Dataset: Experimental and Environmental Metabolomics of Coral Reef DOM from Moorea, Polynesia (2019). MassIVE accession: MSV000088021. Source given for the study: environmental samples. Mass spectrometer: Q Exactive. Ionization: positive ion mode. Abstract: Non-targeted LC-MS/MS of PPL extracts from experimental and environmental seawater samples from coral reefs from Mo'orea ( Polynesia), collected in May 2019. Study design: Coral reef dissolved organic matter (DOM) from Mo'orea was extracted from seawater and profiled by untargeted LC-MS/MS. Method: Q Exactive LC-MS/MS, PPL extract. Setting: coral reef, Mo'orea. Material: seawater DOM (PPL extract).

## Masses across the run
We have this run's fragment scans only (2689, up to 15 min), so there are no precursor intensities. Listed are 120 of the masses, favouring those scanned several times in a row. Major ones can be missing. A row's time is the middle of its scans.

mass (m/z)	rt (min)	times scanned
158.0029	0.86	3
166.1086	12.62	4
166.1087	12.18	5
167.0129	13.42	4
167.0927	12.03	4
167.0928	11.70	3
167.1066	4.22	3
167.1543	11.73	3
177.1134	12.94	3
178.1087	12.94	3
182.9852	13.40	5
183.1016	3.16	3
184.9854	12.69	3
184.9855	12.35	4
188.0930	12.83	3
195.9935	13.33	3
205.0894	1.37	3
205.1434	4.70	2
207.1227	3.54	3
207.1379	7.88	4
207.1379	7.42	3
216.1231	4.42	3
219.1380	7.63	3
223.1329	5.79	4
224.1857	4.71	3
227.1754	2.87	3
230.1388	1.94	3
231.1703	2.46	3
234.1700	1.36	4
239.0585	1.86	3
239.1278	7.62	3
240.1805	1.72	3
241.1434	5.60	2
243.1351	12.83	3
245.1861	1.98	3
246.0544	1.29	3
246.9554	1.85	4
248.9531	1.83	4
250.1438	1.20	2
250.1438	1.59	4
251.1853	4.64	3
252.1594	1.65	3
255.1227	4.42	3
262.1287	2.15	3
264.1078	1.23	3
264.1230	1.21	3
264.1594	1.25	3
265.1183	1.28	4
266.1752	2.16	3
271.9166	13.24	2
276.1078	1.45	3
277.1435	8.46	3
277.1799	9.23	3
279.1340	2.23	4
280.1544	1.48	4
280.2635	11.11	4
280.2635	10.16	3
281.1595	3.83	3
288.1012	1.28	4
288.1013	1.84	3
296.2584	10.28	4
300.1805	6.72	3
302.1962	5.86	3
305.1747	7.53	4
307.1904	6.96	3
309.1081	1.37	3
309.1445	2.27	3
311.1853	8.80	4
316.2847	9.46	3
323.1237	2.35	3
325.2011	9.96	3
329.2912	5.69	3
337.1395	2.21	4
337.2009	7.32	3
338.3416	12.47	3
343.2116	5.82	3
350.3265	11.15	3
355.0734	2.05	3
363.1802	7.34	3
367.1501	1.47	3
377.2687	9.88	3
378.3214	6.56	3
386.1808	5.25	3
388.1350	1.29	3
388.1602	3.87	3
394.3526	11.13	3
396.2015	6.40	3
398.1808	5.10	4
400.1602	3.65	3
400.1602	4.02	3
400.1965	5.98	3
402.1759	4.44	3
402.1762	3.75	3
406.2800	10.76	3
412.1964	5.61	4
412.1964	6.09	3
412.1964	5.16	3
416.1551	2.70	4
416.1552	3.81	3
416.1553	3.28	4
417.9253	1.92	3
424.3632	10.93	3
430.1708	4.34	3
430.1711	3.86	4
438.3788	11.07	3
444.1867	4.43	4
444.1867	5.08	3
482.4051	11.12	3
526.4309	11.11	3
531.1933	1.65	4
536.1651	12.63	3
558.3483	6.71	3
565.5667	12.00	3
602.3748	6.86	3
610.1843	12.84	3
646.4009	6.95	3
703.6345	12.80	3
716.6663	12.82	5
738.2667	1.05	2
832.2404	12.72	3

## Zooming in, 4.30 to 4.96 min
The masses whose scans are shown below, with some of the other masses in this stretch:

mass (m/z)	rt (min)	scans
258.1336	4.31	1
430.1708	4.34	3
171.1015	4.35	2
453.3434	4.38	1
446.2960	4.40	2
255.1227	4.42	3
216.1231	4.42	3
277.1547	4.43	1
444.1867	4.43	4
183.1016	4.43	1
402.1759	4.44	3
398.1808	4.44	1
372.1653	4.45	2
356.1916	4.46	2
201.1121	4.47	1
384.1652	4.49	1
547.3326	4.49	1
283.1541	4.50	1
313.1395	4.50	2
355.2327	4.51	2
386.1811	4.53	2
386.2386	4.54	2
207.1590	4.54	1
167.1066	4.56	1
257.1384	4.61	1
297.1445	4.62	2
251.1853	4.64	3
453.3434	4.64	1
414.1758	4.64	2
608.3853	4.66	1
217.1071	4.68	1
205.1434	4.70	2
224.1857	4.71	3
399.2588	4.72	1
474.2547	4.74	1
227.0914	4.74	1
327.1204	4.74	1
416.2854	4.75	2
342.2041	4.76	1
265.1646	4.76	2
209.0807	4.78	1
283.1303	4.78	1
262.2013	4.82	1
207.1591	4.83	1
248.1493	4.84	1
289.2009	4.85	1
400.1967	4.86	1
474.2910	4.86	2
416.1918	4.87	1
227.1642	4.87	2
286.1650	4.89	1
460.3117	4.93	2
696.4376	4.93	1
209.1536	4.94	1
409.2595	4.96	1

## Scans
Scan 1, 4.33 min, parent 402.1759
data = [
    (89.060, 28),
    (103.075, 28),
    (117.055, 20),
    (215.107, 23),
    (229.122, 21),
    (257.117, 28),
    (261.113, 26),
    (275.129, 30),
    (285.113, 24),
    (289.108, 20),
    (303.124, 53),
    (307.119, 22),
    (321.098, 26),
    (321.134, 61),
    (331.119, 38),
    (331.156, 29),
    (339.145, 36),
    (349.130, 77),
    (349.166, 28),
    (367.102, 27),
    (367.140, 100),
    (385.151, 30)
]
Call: Ion C18H28NO9+, likely [M+NH4]+ of C18H24O9; structure open.
Annotated peaks: 331.119: C18H19O6+ | 321.098: C16H17O7+ | 303.124: C17H19O5+ | 289.108: C16H17O5+ | 285.113: C17H17O4+ | 275.129: C16H19O4+ | 261.113: C15H17O4+ | 257.117: C16H17O3+ | 229.122: C15H17O2+ | 215.107: C14H15O2+ | 117.055: C5H9O3+ | 103.075: C5H11O2+ | 89.060: C4H9O2+

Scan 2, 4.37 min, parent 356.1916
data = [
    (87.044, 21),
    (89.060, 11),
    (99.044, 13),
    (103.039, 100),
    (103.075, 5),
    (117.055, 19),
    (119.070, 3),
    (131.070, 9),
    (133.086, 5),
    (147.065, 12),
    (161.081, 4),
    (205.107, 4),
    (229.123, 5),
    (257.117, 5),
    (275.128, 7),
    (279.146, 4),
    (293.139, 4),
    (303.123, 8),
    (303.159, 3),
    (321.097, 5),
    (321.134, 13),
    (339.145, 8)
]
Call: Ion C14H30NO9+, likely [M+NH4]+ of C14H26O9; structure open.
Annotated peaks: 147.065: C6H11O4+ | 133.086: C6H13O3+ | 131.070: C6H11O3+ | 117.055: C5H9O3+ | 103.075: C5H11O2+ | 103.039: C4H7O3+ | 99.044: C5H7O2+ | 89.060: C4H9O2+ | 87.044: C4H7O2+
Candidates for C14H26O9 [M+NH4]+, with the chance of each: O=C(O)CCOCCOCCOCCOCCOCCC(=O)O: 11% | not listed: 89%

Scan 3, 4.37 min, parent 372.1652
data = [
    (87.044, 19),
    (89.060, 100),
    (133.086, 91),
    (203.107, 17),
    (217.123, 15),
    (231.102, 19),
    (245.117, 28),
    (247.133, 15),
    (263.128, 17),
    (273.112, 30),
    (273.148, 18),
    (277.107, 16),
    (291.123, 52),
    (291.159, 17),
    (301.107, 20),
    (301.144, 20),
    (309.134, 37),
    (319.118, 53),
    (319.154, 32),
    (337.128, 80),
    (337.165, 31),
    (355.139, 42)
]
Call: Ion C17H26NO8+, likely [M+NH4]+ of C17H22O8; structure open.
Annotated peaks: 355.139: C17H23O8+ loss of NH3 | 337.128: C17H21O7+ loss of H2O + NH3 | 319.118: C17H19O6+ loss of 2 H2O + NH3 | 309.134: C16H21O6+ loss of CH5NO2 | 301.107: C17H17O5+ | 291.123: C16H19O5+ | 277.107: C15H17O5+ | 273.112: C16H17O4+ | 263.128: C15H19O4+ | 247.133: C15H19O3+ | 245.117: C15H17O3+ | 231.102: C14H15O3+ | 217.123: C14H17O2+ | 203.107: C13H15O2+ | 133.086: C6H13O3+ | 89.060: C4H9O2+ | 87.044: C4H7O2+

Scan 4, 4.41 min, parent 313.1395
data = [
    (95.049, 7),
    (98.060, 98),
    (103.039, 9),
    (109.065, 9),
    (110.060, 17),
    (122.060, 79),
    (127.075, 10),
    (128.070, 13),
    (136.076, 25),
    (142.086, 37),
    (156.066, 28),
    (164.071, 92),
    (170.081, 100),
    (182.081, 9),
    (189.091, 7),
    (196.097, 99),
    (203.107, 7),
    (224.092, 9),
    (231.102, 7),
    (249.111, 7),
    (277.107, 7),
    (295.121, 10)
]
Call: Tentative composition C14H21N2O6+.
Annotated peaks: 224.092: C11H14NO4+ loss of C3H7NO2 | 203.107: C13H15O2+ | 196.097: C10H14NO3+ | 189.091: C12H13O2+ | 182.081: C9H12NO3+ | 170.081: C8H12NO3+ | 164.071: C9H10NO2+ | 156.066: C7H10NO3+ | 142.086: C7H12NO2+ | 136.076: C8H10NO+ | 128.070: C6H10NO2+ | 127.075: C7H11O2+ | 122.060: C7H8NO+ | 110.060: C6H8NO+ | 109.065: C7H9O+ | 103.039: C4H7O3+ | 98.060: C5H8NO+ | 95.049: C6H7O+

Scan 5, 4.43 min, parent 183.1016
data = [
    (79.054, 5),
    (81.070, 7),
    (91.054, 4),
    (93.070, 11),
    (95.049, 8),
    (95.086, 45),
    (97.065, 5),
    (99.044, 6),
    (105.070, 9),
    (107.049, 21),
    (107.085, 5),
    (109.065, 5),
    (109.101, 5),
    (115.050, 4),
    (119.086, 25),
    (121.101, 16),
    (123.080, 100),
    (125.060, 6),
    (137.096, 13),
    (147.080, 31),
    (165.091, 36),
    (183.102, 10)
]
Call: Level 3: related to the [M+H]+ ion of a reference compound, COc1ccc(OC)c(CCN)c1, with +O -HN (+0.9840 Da). 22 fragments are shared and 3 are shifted. Likely C10H14O3, observed as [M+H]+. The link is tentative.
Annotated peaks: 183.102: C10H15O3+ (precursor) | 165.091: C10H13O2+ loss of H2O | 147.080: C10H11O+ loss of 2 H2O | 137.096: C9H13O+ loss of CH2O2 | 125.060: C7H9O2+ loss of C3H6O | 123.080: C8H11O+ loss of C2H4O2 | 119.086: C9H11+ loss of CH2O2 + H2O | 109.101: C8H13+ loss of C2H2O3 | 109.065: C7H9O+ loss of C3H6O2 | 107.085: C8H11+ loss of C2H4O3 | 105.070: C8H9+ loss of C2H6O3 | 97.065: C6H9O+ loss of C4H6O2 | 95.086: C7H11+ loss of C3H4O3 | 93.070: C7H9+ loss of C3H6O3 | 91.054: C7H7+ loss of C3H8O3 | 81.070: C6H9+ | 79.054: C6H7+

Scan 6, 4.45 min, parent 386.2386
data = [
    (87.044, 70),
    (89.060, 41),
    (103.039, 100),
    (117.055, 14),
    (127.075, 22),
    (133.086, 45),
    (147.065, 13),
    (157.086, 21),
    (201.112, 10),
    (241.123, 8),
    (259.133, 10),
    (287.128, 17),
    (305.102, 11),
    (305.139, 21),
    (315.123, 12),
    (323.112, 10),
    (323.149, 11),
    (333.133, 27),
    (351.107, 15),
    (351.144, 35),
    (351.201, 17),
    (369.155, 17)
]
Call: Ion C16H36NO9+, likely [M+NH4]+ of C16H32O9; structure open.
Annotated peaks: 351.201: C16H31O8+ loss of H2O + NH3 | 201.112: C10H17O4+ | 157.086: C8H13O3+ | 147.065: C6H11O4+ | 133.086: C6H13O3+ | 127.075: C7H11O2+ | 117.055: C5H9O3+ | 103.039: C4H7O3+ | 89.060: C4H9O2+ | 87.044: C4H7O2+

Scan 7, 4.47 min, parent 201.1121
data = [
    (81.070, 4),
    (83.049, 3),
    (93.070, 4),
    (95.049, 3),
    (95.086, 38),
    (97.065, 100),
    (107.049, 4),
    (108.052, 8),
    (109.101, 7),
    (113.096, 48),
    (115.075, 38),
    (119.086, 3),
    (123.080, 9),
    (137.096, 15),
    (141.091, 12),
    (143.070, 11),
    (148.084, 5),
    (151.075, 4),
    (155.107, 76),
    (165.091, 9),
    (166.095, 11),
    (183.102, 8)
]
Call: Composition C10H17O4+; not identified further. May be an in-source fragment.
Annotated peaks: 183.102: C10H15O3+ loss of H2O | 165.091: C10H13O2+ loss of 2 H2O | 155.107: C9H15O2+ loss of CH2O2 | 151.075: C9H11O2+ | 143.070: C7H11O3+ loss of C3H6O | 141.091: C8H13O2+ loss of C2H4O2 | 137.096: C9H13O+ loss of CH2O2 + H2O | 123.080: C8H11O+ loss of C2H6O3 | 115.075: C6H11O2+ loss of C4H6O2 | 113.096: C7H13O+ loss of C3H4O3 | 109.101: C8H13+ loss of C2H4O4 | 107.049: C7H7O+ | 97.065: C6H9O+ | 95.086: C7H11+ | 93.070: C7H9+

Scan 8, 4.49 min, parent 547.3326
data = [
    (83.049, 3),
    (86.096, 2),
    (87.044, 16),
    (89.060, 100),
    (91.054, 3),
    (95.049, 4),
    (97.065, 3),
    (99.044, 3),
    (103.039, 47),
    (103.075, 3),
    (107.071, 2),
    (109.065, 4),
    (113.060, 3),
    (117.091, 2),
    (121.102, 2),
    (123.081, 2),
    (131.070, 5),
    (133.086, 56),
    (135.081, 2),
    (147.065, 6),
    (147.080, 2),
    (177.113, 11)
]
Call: [M+H]+ of C24H50O13, probably dodecaethylene glycol, OCCOCCOCCOCCOCCOCCOCCOCCOCCOCCOCCOCCO.
Annotated peaks: 177.113: C8H17O4+ | 147.065: C6H11O4+ | 133.086: C6H13O3+ | 131.070: C6H11O3+ | 103.039: C4H7O3+ | 95.049: C6H7O+ | 89.060: C4H9O2+ | 87.044: C4H7O2+
Candidates for C24H50O13 [M+H]+, with the chance of each: dodecaethylene glycol, OCCOCCOCCOCCOCCOCCOCCOCCOCCOCCOCCOCCO: 84% | not listed: 16%

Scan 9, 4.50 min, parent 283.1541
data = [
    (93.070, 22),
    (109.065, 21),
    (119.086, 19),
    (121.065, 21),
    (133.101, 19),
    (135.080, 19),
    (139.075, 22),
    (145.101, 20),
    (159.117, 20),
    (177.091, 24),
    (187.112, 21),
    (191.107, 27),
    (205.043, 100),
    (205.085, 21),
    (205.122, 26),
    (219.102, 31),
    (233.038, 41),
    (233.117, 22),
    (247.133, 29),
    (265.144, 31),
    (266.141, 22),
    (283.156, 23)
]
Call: Composition C15H23O5+; not identified further.
Annotated peaks: 283.156: C15H23O5+ (precursor) | 265.144: C15H21O4+ loss of H2O | 247.133: C15H19O3+ loss of 2 H2O | 233.117: C14H17O3+ | 219.102: C13H15O3+ | 205.122: C13H17O2+ loss of C2H6O3 | 205.085: C12H13O3+ | 191.107: C12H15O2+ loss of C3H8O3 | 187.112: C13H15O+ | 177.091: C11H13O2+ | 159.117: C12H15+ | 145.101: C11H13+ | 139.075: C8H11O2+ | 135.080: C9H11O+ | 133.101: C10H13+ | 121.065: C8H9O+ | 119.086: C9H11+ | 109.065: C7H9O+ | 93.070: C7H9+

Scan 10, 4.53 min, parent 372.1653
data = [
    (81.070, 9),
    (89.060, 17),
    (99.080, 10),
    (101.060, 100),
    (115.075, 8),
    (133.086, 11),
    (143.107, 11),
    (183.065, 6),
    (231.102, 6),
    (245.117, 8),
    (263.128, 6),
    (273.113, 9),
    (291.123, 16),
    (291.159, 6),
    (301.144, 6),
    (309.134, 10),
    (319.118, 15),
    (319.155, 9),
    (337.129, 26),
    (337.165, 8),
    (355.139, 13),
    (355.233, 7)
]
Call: Ion C17H26NO8+, likely [M+NH4]+ of C17H22O8; structure open.
Annotated peaks: 355.139: C17H23O8+ loss of NH3 | 337.129: C17H21O7+ loss of H2O + NH3 | 319.118: C17H19O6+ loss of 2 H2O + NH3 | 309.134: C16H21O6+ loss of CH5NO2 | 291.123: C16H19O5+ | 273.113: C16H17O4+ | 263.128: C15H19O4+ | 245.117: C15H17O3+ | 231.102: C14H15O3+ | 183.065: C9H11O4+ | 143.107: C8H15O2+ | 133.086: C6H13O3+ | 115.075: C6H11O2+ | 101.060: C5H9O2+ | 99.080: C6H11O+ | 89.060: C4H9O2+ | 81.070: C6H9+

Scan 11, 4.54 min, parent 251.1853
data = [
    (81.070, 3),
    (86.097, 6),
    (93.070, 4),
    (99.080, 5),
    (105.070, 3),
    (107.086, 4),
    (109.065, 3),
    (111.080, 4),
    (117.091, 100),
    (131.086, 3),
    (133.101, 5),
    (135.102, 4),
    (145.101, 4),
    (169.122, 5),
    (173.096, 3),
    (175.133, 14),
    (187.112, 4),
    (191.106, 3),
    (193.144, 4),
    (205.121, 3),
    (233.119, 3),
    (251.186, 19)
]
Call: Ion C12H27O5+, likely [M+H]+ of C12H26O5; structure open. Class: Organooxygen compounds.
Annotated peaks: 251.186: C12H27O5+ (precursor) | 175.133: C9H19O3+ loss of C3H8O2 | 169.122: C10H17O2+ | 133.101: C10H13+ | 117.091: C6H13O2+ | 99.080: C6H11O+ | 93.070: C7H9+

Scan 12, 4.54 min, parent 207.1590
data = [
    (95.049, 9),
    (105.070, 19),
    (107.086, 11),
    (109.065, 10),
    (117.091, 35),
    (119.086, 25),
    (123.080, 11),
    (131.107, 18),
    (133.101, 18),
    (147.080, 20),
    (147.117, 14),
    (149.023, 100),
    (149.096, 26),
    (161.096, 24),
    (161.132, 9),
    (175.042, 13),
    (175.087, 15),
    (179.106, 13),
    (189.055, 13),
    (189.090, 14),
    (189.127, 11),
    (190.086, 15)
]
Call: Composition C10H23O4+; not identified further. A better scan would help confirm this. Some main peaks are unassigned, so the spectrum may be mixed.

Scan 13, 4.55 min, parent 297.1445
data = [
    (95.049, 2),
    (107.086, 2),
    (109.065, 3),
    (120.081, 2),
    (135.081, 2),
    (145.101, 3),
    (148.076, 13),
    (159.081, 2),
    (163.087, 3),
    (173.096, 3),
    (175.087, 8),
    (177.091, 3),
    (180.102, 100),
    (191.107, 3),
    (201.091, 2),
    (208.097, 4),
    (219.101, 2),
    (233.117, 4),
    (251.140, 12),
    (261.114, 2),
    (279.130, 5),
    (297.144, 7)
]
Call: Ion C14H21N2O5+, likely [M+H]+ of C14H20N2O5; structure open. Class: Carboxylic acids and derivatives.
Annotated peaks: 297.144: C14H21N2O5+ (precursor) | 251.140: C13H19N2O3+ loss of CH2O2 | 180.102: C10H14NO2+ | 175.087: C10H11N2O+ | 148.076: C9H10NO+

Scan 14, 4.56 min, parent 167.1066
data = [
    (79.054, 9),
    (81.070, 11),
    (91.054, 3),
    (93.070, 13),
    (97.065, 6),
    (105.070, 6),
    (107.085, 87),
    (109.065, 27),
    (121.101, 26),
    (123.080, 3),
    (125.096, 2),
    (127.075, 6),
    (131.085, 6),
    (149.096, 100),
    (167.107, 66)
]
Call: Composition C10H15O2+; not identified further.
Annotated peaks: 167.107: C10H15O2+ (precursor) | 149.096: C10H13O+ loss of H2O | 131.085: C10H11+ loss of 2 H2O | 127.075: C7H11O2+ loss of C3H4 | 109.065: C7H9O+ loss of C3H6O | 107.085: C8H11+ loss of C2H4O2 | 105.070: C8H9+ loss of C2H6O2 | 97.065: C6H9O+ loss of C4H6O | 93.070: C7H9+ loss of C3H6O2 | 81.070: C6H9+ loss of C4H6O2 | 79.054: C6H7+ loss of C4H8O2

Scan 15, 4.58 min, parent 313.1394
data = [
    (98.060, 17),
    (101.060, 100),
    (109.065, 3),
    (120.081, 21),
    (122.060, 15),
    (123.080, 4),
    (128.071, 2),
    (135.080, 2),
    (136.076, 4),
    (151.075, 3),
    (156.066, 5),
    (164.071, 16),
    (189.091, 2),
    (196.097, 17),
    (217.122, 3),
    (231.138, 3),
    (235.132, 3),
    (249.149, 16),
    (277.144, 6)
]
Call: Tentative composition C14H21N2O6+. The call may need more than this one scan.
Annotated peaks: 196.097: C10H14NO3+ | 164.071: C9H10NO2+ | 156.066: C7H10NO3+ | 122.060: C7H8NO+ | 120.081: C8H10N+ | 101.060: C5H9O2+ | 98.060: C5H8NO+

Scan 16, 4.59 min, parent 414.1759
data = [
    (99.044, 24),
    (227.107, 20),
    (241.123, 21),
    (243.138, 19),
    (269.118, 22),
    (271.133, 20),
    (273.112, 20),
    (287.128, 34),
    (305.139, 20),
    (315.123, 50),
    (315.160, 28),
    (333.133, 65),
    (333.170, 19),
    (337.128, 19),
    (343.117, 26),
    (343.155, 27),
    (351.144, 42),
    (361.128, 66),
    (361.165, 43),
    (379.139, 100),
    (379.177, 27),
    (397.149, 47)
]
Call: Ion C19H28NO9+, likely [M+NH4]+ of C19H24O9; structure open.
Annotated peaks: 397.149: C19H25O9+ loss of NH3 | 379.139: C19H23O8+ loss of H2O + NH3 | 361.128: C19H21O7+ loss of 2 H2O + NH3 | 351.144: C18H23O7+ loss of CH5NO2 | 343.117: C19H19O6+ | 337.128: C17H21O7+ loss of C2H7NO2 | 333.133: C18H21O6+ | 315.123: C18H19O5+ | 305.139: C17H21O5+ | 287.128: C17H19O4+ | 273.112: C16H17O4+ | 271.133: C17H19O3+ | 269.118: C17H17O3+ | 243.138: C16H19O2+ | 241.123: C16H17O2+ | 227.107: C15H15O2+ | 99.044: C5H7O2+

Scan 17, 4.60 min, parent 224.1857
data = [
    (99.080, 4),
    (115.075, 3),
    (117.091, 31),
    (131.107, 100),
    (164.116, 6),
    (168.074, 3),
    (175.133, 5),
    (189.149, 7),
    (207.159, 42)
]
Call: Ion C10H26NO4+, likely [M+NH4]+ of C10H22O4; structure open. Class: Organooxygen compounds.
Annotated peaks: 207.159: C10H23O4+ loss of NH3 | 189.149: C10H21O3+ loss of H2O + NH3 | 175.133: C9H19O3+ | 131.107: C7H15O2+ | 117.091: C6H13O2+
Candidates for C10H22O4 [M+NH4]+, with the chance of each: COCC(C)OCC(C)OCC(C)O: 8% | 3-[3-(3-methoxypropoxy)propoxy]propan-1-ol, COCCCOCCCOCCCO: 7% | 1-[1-(2-methoxypropoxy)propan-2-yloxy]propan-2-ol, COC(C)COCC(C)OCC(C)O: 7% | 1-[2-(2-methoxypropoxy)propoxy]propan-2-ol, COC(C)COC(C)COCC(C)O: 3% | not listed: 75%

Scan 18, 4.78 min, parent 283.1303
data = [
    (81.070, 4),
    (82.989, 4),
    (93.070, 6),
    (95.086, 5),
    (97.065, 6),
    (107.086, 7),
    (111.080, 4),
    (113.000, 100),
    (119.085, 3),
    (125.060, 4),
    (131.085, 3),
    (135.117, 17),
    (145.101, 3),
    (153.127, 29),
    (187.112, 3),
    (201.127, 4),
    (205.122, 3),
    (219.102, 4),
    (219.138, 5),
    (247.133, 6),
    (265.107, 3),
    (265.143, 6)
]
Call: Ion C13H24KO4+, likely [M+K]+ of C13H24O4; structure open. This ion alone may not settle the call.
Annotated peaks: 153.127: C10H17O+ | 135.117: C10H15+ | 113.000: C3H6KO2+ | 107.086: C8H11+ | 97.065: C6H9O+ | 95.086: C7H11+ | 93.070: C7H9+

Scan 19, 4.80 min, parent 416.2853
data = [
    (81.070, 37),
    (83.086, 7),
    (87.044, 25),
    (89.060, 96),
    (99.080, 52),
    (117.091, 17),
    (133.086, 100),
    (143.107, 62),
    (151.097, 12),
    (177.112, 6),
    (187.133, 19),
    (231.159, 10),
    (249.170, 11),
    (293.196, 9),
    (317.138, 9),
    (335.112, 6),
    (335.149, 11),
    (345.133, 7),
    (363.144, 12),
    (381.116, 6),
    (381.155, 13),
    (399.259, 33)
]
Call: Ion C18H42NO9+, likely [M+NH4]+ of C18H38O9; structure open. Class: Organooxygen compounds.
Annotated peaks: 399.259: C18H39O9+ loss of NH3 | 187.133: C10H19O3+ | 177.112: C8H17O4+ | 151.097: C6H15O4+ | 143.107: C8H15O2+ | 133.086: C6H13O3+ | 117.091: C6H13O2+ | 99.080: C6H11O+ | 89.060: C4H9O2+ | 87.044: C4H7O2+ | 83.086: C6H11+ | 81.070: C6H9+

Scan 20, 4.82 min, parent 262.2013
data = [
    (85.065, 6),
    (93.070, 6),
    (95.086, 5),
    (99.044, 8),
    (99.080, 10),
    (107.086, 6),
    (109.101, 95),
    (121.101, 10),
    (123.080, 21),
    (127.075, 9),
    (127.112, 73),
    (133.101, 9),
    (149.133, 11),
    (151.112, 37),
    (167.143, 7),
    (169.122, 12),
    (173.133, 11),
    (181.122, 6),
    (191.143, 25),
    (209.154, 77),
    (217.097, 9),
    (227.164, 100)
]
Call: Appears at about the same time as scan 18, and the two masses fit one molecule, C13H24O4, as [M+K]+ there and [M+NH4]+ here. That would make the ion C13H28NO4+.
Annotated peaks: 227.164: C13H23O3+ loss of H2O + NH3 | 209.154: C13H21O2+ loss of 2 H2O + NH3 | 191.143: C13H19O+ | 181.122: C11H17O2+ | 173.133: C13H17+ | 169.122: C10H17O2+ | 167.143: C11H19O+ | 151.112: C10H15O+ | 149.133: C11H17+ | 133.101: C10H13+ | 127.112: C8H15O+ | 127.075: C7H11O2+ | 123.080: C8H11O+ | 109.101: C8H13+ | 107.086: C8H11+ | 99.080: C6H11O+ | 99.044: C5H7O2+ | 95.086: C7H11+ | 93.070: C7H9+ | 85.065: C5H9O+
Candidates for C13H24O4 [M+NH4]+, with the chance of each: CC(=O)CCC(O)C1(C)CCC(C(C)(C)O)O1: 11% | not listed: 89%

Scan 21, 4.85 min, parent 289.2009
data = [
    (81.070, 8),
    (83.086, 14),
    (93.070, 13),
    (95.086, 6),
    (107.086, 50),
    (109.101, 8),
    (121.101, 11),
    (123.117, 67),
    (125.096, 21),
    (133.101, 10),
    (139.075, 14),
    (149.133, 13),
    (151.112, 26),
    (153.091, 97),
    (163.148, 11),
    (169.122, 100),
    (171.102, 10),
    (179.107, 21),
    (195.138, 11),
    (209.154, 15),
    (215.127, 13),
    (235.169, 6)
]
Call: Ion C15H29O5+, likely [M+H]+ of C15H28O5; structure open.
Annotated peaks: 235.169: C15H23O2+ loss of 3 H2O | 215.127: C11H19O4+ loss of C4H10O | 209.154: C13H21O2+ | 195.138: C12H19O2+ | 171.102: C9H15O3+ | 169.122: C10H17O2+ | 163.148: C12H19+ | 153.091: C9H13O2+ | 151.112: C10H15O+ | 149.133: C11H17+ | 139.075: C8H11O2+ | 133.101: C10H13+ | 125.096: C8H13O+ | 123.117: C9H15+ | 109.101: C8H13+ | 107.086: C8H11+ | 95.086: C7H11+ | 93.070: C7H9+ | 83.086: C6H11+ | 81.070: C6H9+

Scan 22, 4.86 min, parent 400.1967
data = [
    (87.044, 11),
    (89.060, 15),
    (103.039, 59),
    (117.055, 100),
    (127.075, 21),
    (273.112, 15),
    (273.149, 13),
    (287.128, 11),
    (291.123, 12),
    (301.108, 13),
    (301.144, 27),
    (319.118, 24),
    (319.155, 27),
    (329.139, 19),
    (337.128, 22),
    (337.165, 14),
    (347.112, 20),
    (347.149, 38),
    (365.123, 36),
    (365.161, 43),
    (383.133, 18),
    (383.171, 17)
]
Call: Ion C19H30NO8+, likely [M+NH4]+ of C19H26O8; structure open.
Annotated peaks: 383.171: C19H27O8+ loss of NH3 | 365.161: C19H25O7+ loss of H2O + NH3 | 347.149: C19H23O6+ loss of 2 H2O + NH3 | 337.165: C18H25O6+ loss of CH5NO2 | 337.128: C17H21O7+ | 329.139: C19H21O5+ | 319.155: C18H23O5+ | 319.118: C17H19O6+ | 301.144: C18H21O4+ | 301.108: C17H17O5+ | 291.123: C16H19O5+ | 287.128: C17H19O4+ | 273.149: C17H21O3+ | 273.112: C16H17O4+ | 127.075: C7H11O2+ | 117.055: C5H9O3+ | 103.039: C4H7O3+ | 89.060: C4H9O2+ | 87.044: C4H7O2+

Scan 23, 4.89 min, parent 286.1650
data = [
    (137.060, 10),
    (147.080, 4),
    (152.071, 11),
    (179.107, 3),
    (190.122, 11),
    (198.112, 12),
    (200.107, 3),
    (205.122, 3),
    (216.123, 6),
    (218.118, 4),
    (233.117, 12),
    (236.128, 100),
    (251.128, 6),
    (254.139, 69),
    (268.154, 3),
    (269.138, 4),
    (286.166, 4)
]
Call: Composition C14H24NO5+; not identified further.
Annotated peaks: 286.166: C14H24NO5+ (precursor) | 269.138: C14H21O5+ loss of NH3 | 254.139: C13H20NO4+ loss of CH4O | 251.128: C14H19O4+ loss of H2O + NH3 | 236.128: C13H18NO3+ | 233.117: C14H17O3+ loss of 2 H2O + NH3 | 218.118: C13H16NO2+ | 216.123: C10H18NO4+ loss of C4H6O | 198.112: C10H16NO3+ loss of C4H8O2 | 190.122: C12H16NO+ | 152.071: C8H10NO2+ | 147.080: C10H11O+ | 137.060: C8H9O2+

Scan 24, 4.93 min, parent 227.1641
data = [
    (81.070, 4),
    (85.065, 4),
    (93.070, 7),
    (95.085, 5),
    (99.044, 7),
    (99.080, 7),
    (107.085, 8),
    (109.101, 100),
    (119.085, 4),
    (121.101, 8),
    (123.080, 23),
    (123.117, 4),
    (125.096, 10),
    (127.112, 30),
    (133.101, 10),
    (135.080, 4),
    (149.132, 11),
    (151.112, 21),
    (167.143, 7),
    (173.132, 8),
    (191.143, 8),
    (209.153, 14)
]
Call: Ion C13H23O3+, likely [M+H]+ of C13H22O3; structure open.
Annotated peaks: 209.153: C13H21O2+ loss of H2O | 191.143: C13H19O+ loss of 2 H2O | 173.132: C13H17+ loss of 3 H2O | 167.143: C11H19O+ loss of C2H4O2 | 151.112: C10H15O+ loss of C3H8O2 | 149.132: C11H17+ loss of C2H6O3 | 133.101: C10H13+ | 127.112: C8H15O+ | 125.096: C8H13O+ | 123.080: C8H11O+ | 109.101: C8H13+ | 107.085: C8H11+ | 99.080: C6H11O+ | 99.044: C5H7O2+ | 95.085: C7H11+ | 93.070: C7H9+
Candidates for C13H22O3 [M+H]+, with the chance of each: 6,6-dimethyl-2,5,10-undecanetrione, CC(=O)CCCC(C)(C)C(=O)CCC(C)=O: 19% | not listed: 81%

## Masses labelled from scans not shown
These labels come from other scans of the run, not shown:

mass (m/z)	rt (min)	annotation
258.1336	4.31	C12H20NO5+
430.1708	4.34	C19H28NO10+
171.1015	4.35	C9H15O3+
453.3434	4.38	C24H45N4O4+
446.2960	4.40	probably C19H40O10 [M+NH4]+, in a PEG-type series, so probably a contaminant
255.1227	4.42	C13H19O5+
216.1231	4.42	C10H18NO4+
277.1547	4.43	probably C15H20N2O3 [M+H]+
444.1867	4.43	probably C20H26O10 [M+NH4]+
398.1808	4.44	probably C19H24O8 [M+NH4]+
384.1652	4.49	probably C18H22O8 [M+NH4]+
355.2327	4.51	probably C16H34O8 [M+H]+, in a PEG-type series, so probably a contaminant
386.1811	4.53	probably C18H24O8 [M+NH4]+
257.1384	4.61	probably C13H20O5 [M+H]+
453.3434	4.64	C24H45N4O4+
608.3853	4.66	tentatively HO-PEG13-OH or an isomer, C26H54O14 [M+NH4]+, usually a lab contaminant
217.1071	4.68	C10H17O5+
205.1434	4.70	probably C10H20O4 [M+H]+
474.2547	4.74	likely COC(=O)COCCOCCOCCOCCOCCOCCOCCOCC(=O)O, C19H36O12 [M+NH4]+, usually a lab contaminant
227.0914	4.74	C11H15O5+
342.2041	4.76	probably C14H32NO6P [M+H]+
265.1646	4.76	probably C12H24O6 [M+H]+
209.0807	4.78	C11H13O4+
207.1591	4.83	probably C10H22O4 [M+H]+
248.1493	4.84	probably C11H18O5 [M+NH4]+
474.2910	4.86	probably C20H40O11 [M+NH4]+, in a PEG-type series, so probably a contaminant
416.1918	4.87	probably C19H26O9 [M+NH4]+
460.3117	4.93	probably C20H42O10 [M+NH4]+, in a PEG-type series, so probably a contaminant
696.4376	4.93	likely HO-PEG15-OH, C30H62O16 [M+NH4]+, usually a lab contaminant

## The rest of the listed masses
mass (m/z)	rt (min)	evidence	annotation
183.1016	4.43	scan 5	probably C10H14O3 [M+H]+
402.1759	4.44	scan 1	probably C18H24O9 [M+NH4]+
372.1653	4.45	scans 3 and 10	probably C17H22O8 [M+NH4]+
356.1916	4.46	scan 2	probably C14H26O9 [M+NH4]+
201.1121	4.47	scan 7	C10H17O4+
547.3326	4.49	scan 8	likely dodecaethylene glycol, C24H50O13 [M+H]+, usually a lab contaminant
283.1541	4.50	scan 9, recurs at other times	C15H23O5+ (perhaps background, or a peak's tail)
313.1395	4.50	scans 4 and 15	tentatively C14H21N2O6+
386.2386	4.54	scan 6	probably C16H32O9 [M+NH4]+, in a PEG-type series, so probably a contaminant
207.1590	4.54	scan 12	probably C10H23O4+ (the spectrum may be mixed)
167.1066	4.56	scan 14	C10H15O2+
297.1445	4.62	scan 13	probably C14H20N2O5 [M+H]+
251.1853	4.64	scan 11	probably C12H26O5 [M+H]+
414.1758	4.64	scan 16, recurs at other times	probably C19H24O9 [M+NH4]+ (perhaps background, or a peak's tail)
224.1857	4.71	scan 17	probably C10H22O4 [M+NH4]+
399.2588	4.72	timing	probably [M+H]+ of the molecule that gives 416.2854 (C18H38O9), in a PEG-type series, so probably a contaminant
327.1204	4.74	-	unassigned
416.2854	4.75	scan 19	probably C18H38O9 [M+NH4]+, in a PEG-type series, so probably a contaminant
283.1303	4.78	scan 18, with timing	probably [M+K]+ of the molecule that gives 262.2013 (C13H24O4)
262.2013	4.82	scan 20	probably C13H24O4 [M+NH4]+
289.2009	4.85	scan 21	probably C15H28O5 [M+H]+
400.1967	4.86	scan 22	probably C19H26O8 [M+NH4]+
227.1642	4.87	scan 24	probably C13H22O3 [M+H]+
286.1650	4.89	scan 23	C14H24NO5+
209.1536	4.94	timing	probably [M+H-H2O]+ of the molecule that gives 227.1642 (C13H22O3)
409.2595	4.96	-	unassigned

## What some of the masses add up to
- At 4.75 min, 2 masses probably come from one molecule, C18H38O9, in a PEG-type series, so probably a contaminant: 416.2854 [M+NH4]+ and 399.2588 [M+H]+.
- At 4.82 min, 2 masses probably come from one molecule, C13H24O4: 262.2013 [M+NH4]+ and 283.1303 [M+K]+.
- At 4.87 min, 2 masses probably come from one molecule, C13H22O3: 227.1642 [M+H]+ and 209.1536 [M+H-H2O]+.